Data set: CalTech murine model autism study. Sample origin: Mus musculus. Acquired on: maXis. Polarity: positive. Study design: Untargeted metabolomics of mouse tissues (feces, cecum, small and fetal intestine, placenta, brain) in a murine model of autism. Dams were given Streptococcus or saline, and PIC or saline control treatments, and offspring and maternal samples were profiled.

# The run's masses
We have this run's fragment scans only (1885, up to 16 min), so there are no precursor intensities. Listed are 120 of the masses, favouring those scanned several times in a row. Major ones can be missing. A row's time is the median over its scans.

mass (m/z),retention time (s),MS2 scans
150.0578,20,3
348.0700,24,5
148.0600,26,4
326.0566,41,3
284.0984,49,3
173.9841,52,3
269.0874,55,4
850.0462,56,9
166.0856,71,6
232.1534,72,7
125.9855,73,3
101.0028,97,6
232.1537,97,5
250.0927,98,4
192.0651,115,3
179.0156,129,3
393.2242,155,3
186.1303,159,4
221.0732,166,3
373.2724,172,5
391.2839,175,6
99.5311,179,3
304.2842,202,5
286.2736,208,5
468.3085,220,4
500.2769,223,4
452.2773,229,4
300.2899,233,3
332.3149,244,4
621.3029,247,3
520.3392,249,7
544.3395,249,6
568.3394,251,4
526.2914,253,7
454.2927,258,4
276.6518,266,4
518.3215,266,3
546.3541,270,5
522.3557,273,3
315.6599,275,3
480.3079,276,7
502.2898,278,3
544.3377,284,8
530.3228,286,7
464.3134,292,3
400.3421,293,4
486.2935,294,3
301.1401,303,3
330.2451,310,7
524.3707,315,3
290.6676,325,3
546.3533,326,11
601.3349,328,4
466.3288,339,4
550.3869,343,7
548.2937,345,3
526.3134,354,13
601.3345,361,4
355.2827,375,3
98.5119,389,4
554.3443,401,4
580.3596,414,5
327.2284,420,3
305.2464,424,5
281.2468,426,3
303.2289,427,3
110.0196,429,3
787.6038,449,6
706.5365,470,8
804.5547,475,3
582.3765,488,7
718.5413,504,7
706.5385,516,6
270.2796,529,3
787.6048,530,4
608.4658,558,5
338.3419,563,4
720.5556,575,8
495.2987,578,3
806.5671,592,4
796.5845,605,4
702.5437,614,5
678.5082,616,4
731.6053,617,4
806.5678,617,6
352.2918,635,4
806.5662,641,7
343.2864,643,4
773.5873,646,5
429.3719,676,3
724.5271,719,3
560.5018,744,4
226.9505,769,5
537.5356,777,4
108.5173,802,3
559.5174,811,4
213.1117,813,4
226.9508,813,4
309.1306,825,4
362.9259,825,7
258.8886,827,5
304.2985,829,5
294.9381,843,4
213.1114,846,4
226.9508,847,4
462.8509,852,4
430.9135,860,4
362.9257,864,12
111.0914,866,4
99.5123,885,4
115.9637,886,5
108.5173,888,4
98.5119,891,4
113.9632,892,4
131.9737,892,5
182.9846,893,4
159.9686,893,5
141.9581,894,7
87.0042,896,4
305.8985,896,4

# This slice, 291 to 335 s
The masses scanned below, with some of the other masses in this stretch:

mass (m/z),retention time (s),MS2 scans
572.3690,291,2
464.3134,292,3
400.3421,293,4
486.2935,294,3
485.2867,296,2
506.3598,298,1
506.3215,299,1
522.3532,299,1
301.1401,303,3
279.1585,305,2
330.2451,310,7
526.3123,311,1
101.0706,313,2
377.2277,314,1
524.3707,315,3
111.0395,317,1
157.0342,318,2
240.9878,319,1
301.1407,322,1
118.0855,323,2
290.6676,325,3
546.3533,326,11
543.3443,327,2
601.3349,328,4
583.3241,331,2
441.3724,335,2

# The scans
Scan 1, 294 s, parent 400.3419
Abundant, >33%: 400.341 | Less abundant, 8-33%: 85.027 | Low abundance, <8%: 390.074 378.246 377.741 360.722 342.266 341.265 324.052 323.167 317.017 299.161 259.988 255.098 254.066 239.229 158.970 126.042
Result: [M+H]+ of CAR 16:0, C23H45NO4 (rule-based lipid annotation).
Fragment ions: 85.027 C4H5O2+ | 400.341 C23H46NO4+ (precursor)

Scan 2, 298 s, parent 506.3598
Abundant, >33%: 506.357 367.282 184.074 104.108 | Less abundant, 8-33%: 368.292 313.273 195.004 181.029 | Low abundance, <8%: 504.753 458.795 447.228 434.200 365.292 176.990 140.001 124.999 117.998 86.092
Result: Composition C26H53NO6P+; not identified further.

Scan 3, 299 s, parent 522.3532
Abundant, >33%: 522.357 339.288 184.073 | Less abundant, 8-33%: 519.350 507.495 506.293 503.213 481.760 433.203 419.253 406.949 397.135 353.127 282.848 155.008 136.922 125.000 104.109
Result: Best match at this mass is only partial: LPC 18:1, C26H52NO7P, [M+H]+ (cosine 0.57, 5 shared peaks).

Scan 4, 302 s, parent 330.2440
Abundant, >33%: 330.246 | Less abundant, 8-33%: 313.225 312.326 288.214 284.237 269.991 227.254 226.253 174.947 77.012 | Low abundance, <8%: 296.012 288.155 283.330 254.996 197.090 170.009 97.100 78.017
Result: Ion formula probably C18H36NO2S+. This scan alone may not settle the call.

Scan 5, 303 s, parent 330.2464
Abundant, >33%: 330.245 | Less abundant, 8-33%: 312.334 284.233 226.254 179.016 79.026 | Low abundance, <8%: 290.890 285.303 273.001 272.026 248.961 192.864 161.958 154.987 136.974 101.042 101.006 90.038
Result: Ion formula probably C18H36NO2S+. This scan alone may not settle the call.

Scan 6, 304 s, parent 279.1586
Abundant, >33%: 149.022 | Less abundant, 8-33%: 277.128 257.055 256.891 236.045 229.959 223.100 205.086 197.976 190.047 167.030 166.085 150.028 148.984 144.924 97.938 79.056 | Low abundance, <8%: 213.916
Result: Ion C16H23O4+, likely [M+H]+ of C16H22O4; structure open. (p = 0.88). Likely class: Benzene and substituted derivatives.
Structure candidates for C16H22O4 [M+H]+, most likely first: Dibutyl phthalate, CCCCOC(=O)c1ccccc1C(=O)OCCCC 0.17 | di-sec-butyl phthalate, CCC(C)OC(=O)c1ccccc1C(=O)OC(C)CC 0.06 | Diisobutyl phthalate, CC(C)COC(=O)c1ccccc1C(=O)OCC(C)C 0.05 | Dibutyl terephthalate, CCCCOC(=O)c1ccc(C(=O)OCCCC)cc1 0.04 | something else 0.68
Fragment ions: 149.022 C8H5O3+ | 205.086 C12H13O3+ loss of C4H10O

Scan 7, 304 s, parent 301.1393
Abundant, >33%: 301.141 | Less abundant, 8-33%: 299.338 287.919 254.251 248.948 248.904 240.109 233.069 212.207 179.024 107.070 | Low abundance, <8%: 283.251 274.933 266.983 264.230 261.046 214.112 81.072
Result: Elutes with scan 6, and the two masses fit one molecule, C16H22O4, as [M+H]+ there and [M+Na]+ here. The ion is then C16H22NaO4+.

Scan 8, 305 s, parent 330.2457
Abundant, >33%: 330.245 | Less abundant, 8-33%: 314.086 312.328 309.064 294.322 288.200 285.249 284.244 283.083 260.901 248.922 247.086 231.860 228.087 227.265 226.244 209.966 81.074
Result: Ion formula probably C18H36NO2S+. This scan alone may not settle the call.

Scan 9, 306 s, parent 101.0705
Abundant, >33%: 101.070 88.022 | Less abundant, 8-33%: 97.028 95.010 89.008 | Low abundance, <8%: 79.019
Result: Ion C4H9N2O+, likely [M+H]+ of C4H8N2O; structure open. Much of the strong signal is not assigned to this ion.

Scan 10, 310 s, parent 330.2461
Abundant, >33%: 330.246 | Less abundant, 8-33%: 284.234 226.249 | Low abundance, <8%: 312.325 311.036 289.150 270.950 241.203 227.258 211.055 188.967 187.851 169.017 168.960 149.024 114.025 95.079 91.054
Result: Ion formula probably C18H36NO2S+. This scan alone may not settle the call.

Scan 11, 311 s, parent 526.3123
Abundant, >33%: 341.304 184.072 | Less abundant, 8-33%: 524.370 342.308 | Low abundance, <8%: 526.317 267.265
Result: Lipid LPS 18:0 (C24H48NO9P, [M+H]+); chains and positions are not fixed. (p = 0.93).
Fragment ions: 184.072 C5H15NO4P+ | 341.304 C21H41O3+ | 526.317 C24H49NO9P+ (precursor)

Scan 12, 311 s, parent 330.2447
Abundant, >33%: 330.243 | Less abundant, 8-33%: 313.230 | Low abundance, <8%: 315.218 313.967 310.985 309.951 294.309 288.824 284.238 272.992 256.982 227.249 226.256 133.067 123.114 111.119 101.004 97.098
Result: Ion formula probably C18H36NO2S+. This scan alone may not settle the call.

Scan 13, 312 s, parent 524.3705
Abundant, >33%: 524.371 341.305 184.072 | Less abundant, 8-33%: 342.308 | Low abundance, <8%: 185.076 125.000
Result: Composition C26H55NO7P+; not identified further. (p = 1.00). Likely class: Glycerophospholipids.
Fragment ions: 125.000 C2H6O4P+ | 184.072 C5H15NO4P+ | 341.305 C21H41O3+ | 524.371 C26H55NO7P+ (precursor)

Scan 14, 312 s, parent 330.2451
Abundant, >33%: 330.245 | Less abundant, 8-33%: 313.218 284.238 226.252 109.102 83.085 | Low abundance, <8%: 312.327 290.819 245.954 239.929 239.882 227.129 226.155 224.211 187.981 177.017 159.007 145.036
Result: Ion formula probably C18H36NO2S+.

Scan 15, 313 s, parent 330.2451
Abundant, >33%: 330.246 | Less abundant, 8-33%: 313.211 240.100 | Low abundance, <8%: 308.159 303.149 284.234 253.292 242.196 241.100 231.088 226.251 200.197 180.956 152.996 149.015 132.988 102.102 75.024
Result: Ion formula probably C18H36NO2S+. This scan alone may not settle the call.

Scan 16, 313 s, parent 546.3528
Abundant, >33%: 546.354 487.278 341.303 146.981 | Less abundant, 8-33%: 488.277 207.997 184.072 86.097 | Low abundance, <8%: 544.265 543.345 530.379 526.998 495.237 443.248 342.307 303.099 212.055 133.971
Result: Ion formula probably C26H54NNaO7P+. (p = 0.68). Likely class: Glycerophospholipids.
Fragment ions: 86.097 C5H12N+ | 146.981 C2H5NaO4P+ | 207.997 C3H8NNaO6P+ | 341.303 C21H41O3+ | 487.278 C23H45NaO7P+ loss of C3H9N | 546.354 C26H54NNaO7P+ (precursor)

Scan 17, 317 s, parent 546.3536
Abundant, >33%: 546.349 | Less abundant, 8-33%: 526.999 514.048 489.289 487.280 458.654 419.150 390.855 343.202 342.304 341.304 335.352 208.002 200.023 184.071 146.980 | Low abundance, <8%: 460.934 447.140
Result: Composition C26H54NNaO7P+; not identified further. This scan alone may not settle the call.

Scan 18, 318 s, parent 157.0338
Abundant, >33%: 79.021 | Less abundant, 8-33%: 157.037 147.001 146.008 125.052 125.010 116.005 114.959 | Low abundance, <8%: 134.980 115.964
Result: Ion formula probably C4H13O2S2+. (p = 0.89).
Fragment ions: 79.021 C2H7OS+ loss of C2H6OS

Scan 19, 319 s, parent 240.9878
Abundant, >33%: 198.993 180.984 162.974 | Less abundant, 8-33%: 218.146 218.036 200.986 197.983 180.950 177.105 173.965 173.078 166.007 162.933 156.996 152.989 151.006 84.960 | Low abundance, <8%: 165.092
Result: Likely inorganic or metal-containing ion. (p = 0.80)

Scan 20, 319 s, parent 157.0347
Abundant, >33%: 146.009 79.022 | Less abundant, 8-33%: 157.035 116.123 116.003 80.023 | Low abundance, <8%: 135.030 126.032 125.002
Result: Ion formula probably C4H13O2S2+. (p = 0.89).
Fragment ions: 79.022 C2H7OS+ loss of C2H6OS | 157.035 C4H13O2S2+ (precursor)

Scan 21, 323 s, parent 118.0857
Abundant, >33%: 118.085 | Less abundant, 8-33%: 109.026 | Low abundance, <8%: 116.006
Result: Ion formula probably C5H12NO2+. This scan alone may not settle the call.

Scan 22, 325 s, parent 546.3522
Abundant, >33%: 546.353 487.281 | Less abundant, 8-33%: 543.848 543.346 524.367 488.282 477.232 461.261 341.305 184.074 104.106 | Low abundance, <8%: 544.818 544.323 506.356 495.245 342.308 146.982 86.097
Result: Composition C26H54NNaO7P+; not identified further. This scan alone may not settle the call.

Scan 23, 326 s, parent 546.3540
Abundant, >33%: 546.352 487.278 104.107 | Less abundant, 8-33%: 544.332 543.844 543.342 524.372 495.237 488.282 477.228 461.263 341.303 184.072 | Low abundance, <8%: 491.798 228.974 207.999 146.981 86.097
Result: Ion formula probably C26H54NNaO7P+. (p = 0.68). Likely class: Glycerophospholipids.
Fragment ions: 86.097 C5H12N+ | 104.107 C5H14NO+ | 146.981 C2H5NaO4P+ | 341.303 C21H41O3+ | 461.263 C21H43NaO7P+ loss of C5H11N | 487.278 C23H45NaO7P+ loss of C3H9N | 546.352 C26H54NNaO7P+ (precursor)

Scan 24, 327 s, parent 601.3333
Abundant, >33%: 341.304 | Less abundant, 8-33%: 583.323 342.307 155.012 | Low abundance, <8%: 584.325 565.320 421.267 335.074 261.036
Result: Lipid LPI 18:0 (C27H53O12P, [M+H]+); chains and positions are not fixed. (p = 0.94).
Fragment ions: 341.304 C21H41O3+ | 583.323 C27H52O11P+ loss of H2O

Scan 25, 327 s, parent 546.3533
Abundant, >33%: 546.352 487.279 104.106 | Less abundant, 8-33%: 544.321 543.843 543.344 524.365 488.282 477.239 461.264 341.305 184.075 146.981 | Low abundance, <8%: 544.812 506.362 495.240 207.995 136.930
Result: Likely the lipid LPC 18:0 (C26H54NO7P, [M+Na]+). (p = 0.82).
Fragment ions: 104.106 C5H14NO+ | 146.981 C2H5NaO4P+ | 341.305 C21H41O3+ | 461.264 C21H43NaO7P+ loss of C5H11N | 487.279 C23H45NaO7P+ loss of C3H9N | 546.352 C26H54NNaO7P+ (precursor)

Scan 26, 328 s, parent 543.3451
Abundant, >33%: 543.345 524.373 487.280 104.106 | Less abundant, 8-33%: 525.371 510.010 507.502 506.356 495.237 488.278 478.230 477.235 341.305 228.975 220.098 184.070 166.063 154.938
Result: Losses from the precursor: C4H8 to 487.280. By mass alone: 104.106 C5H14NO+. Possible markers: 104.106 (choline).

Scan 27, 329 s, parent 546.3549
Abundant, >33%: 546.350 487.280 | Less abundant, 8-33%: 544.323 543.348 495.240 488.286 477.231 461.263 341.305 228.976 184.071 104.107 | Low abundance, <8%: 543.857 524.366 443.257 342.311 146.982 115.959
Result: Tentatively the lipid LPC 18:0 (C26H54NO7P, [M+Na]+). This ion alone may not settle the call. (p = 0.58).
Fragment ions: 104.107 C5H14NO+ | 341.305 C21H41O3+ | 461.263 C21H43NaO7P+ loss of C5H11N | 487.280 C23H45NaO7P+ loss of C3H9N | 546.350 C26H54NNaO7P+ (precursor)

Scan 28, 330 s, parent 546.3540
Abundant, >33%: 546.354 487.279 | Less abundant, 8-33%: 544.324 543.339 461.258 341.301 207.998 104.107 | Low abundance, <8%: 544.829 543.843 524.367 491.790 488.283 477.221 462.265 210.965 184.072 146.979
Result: Composition C26H54NNaO7P+; not identified further. This scan alone may not settle the call.

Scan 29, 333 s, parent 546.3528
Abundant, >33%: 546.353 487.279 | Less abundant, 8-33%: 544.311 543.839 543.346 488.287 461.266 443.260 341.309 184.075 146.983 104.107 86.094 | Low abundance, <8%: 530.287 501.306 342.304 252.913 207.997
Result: Tentatively the lipid LPC 18:0 (C26H54NO7P, [M+Na]+). (p = 0.68).
Fragment ions: 104.107 C5H14NO+ | 146.983 C4H4O4P+ | 184.075 C12H10NO+ | 207.997 C3H8NNaO6P+ | 487.279 C23H45NaO7P+ loss of C3H9N | 546.353 C26H54NNaO7P+ (precursor)

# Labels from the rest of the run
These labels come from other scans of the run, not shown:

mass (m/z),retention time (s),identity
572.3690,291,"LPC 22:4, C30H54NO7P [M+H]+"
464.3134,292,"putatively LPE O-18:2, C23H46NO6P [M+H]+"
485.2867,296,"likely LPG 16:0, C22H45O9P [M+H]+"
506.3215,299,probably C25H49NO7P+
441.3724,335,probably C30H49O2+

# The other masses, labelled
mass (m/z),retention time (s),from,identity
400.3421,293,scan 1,"CAR 16:0, C23H45NO4 [M+H]+"
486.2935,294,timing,probably [M+Na]+ of the molecule that gives 464.3134 (putatively LPE O-18:2)
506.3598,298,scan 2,probably C26H53NO6P+
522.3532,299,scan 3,unassigned
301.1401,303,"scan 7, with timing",probably [M+Na]+ of the molecule that gives 279.1585 (C16H22O4)
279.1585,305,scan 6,probably C16H22O4 [M+H]+
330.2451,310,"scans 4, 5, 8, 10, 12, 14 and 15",tentatively C18H36NO2S+
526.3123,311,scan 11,"LPS 18:0, C24H48NO9P [M+H]+"
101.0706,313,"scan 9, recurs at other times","probably C4H8N2O [M+H]+ (the spectrum may be mixed) (perhaps background, or a peak's tail)"
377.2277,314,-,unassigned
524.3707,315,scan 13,C26H55NO7P+
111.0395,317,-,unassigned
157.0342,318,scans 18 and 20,tentatively C4H13O2S2+
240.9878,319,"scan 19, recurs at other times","probably an inorganic or metal-containing ion (perhaps background, or a peak's tail)"
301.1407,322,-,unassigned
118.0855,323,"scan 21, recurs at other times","tentatively C5H12NO2+ (perhaps background, or a peak's tail)"
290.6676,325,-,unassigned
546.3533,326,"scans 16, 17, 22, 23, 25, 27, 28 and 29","likely LPC 18:0, C26H54NO7P [M+Na]+"
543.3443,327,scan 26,unassigned
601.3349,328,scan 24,"LPI 18:0, C27H53O12P [M+H]+"
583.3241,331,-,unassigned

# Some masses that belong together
- At 292 s, 2 masses probably come from one molecule, putatively LPE O-18:2 (C23H46NO6P): 464.3134 [M+H]+ and 486.2935 [M+Na]+.
- At 305 s, 2 masses probably come from one molecule, C16H22O4: 279.1585 [M+H]+ and 301.1401 [M+Na]+.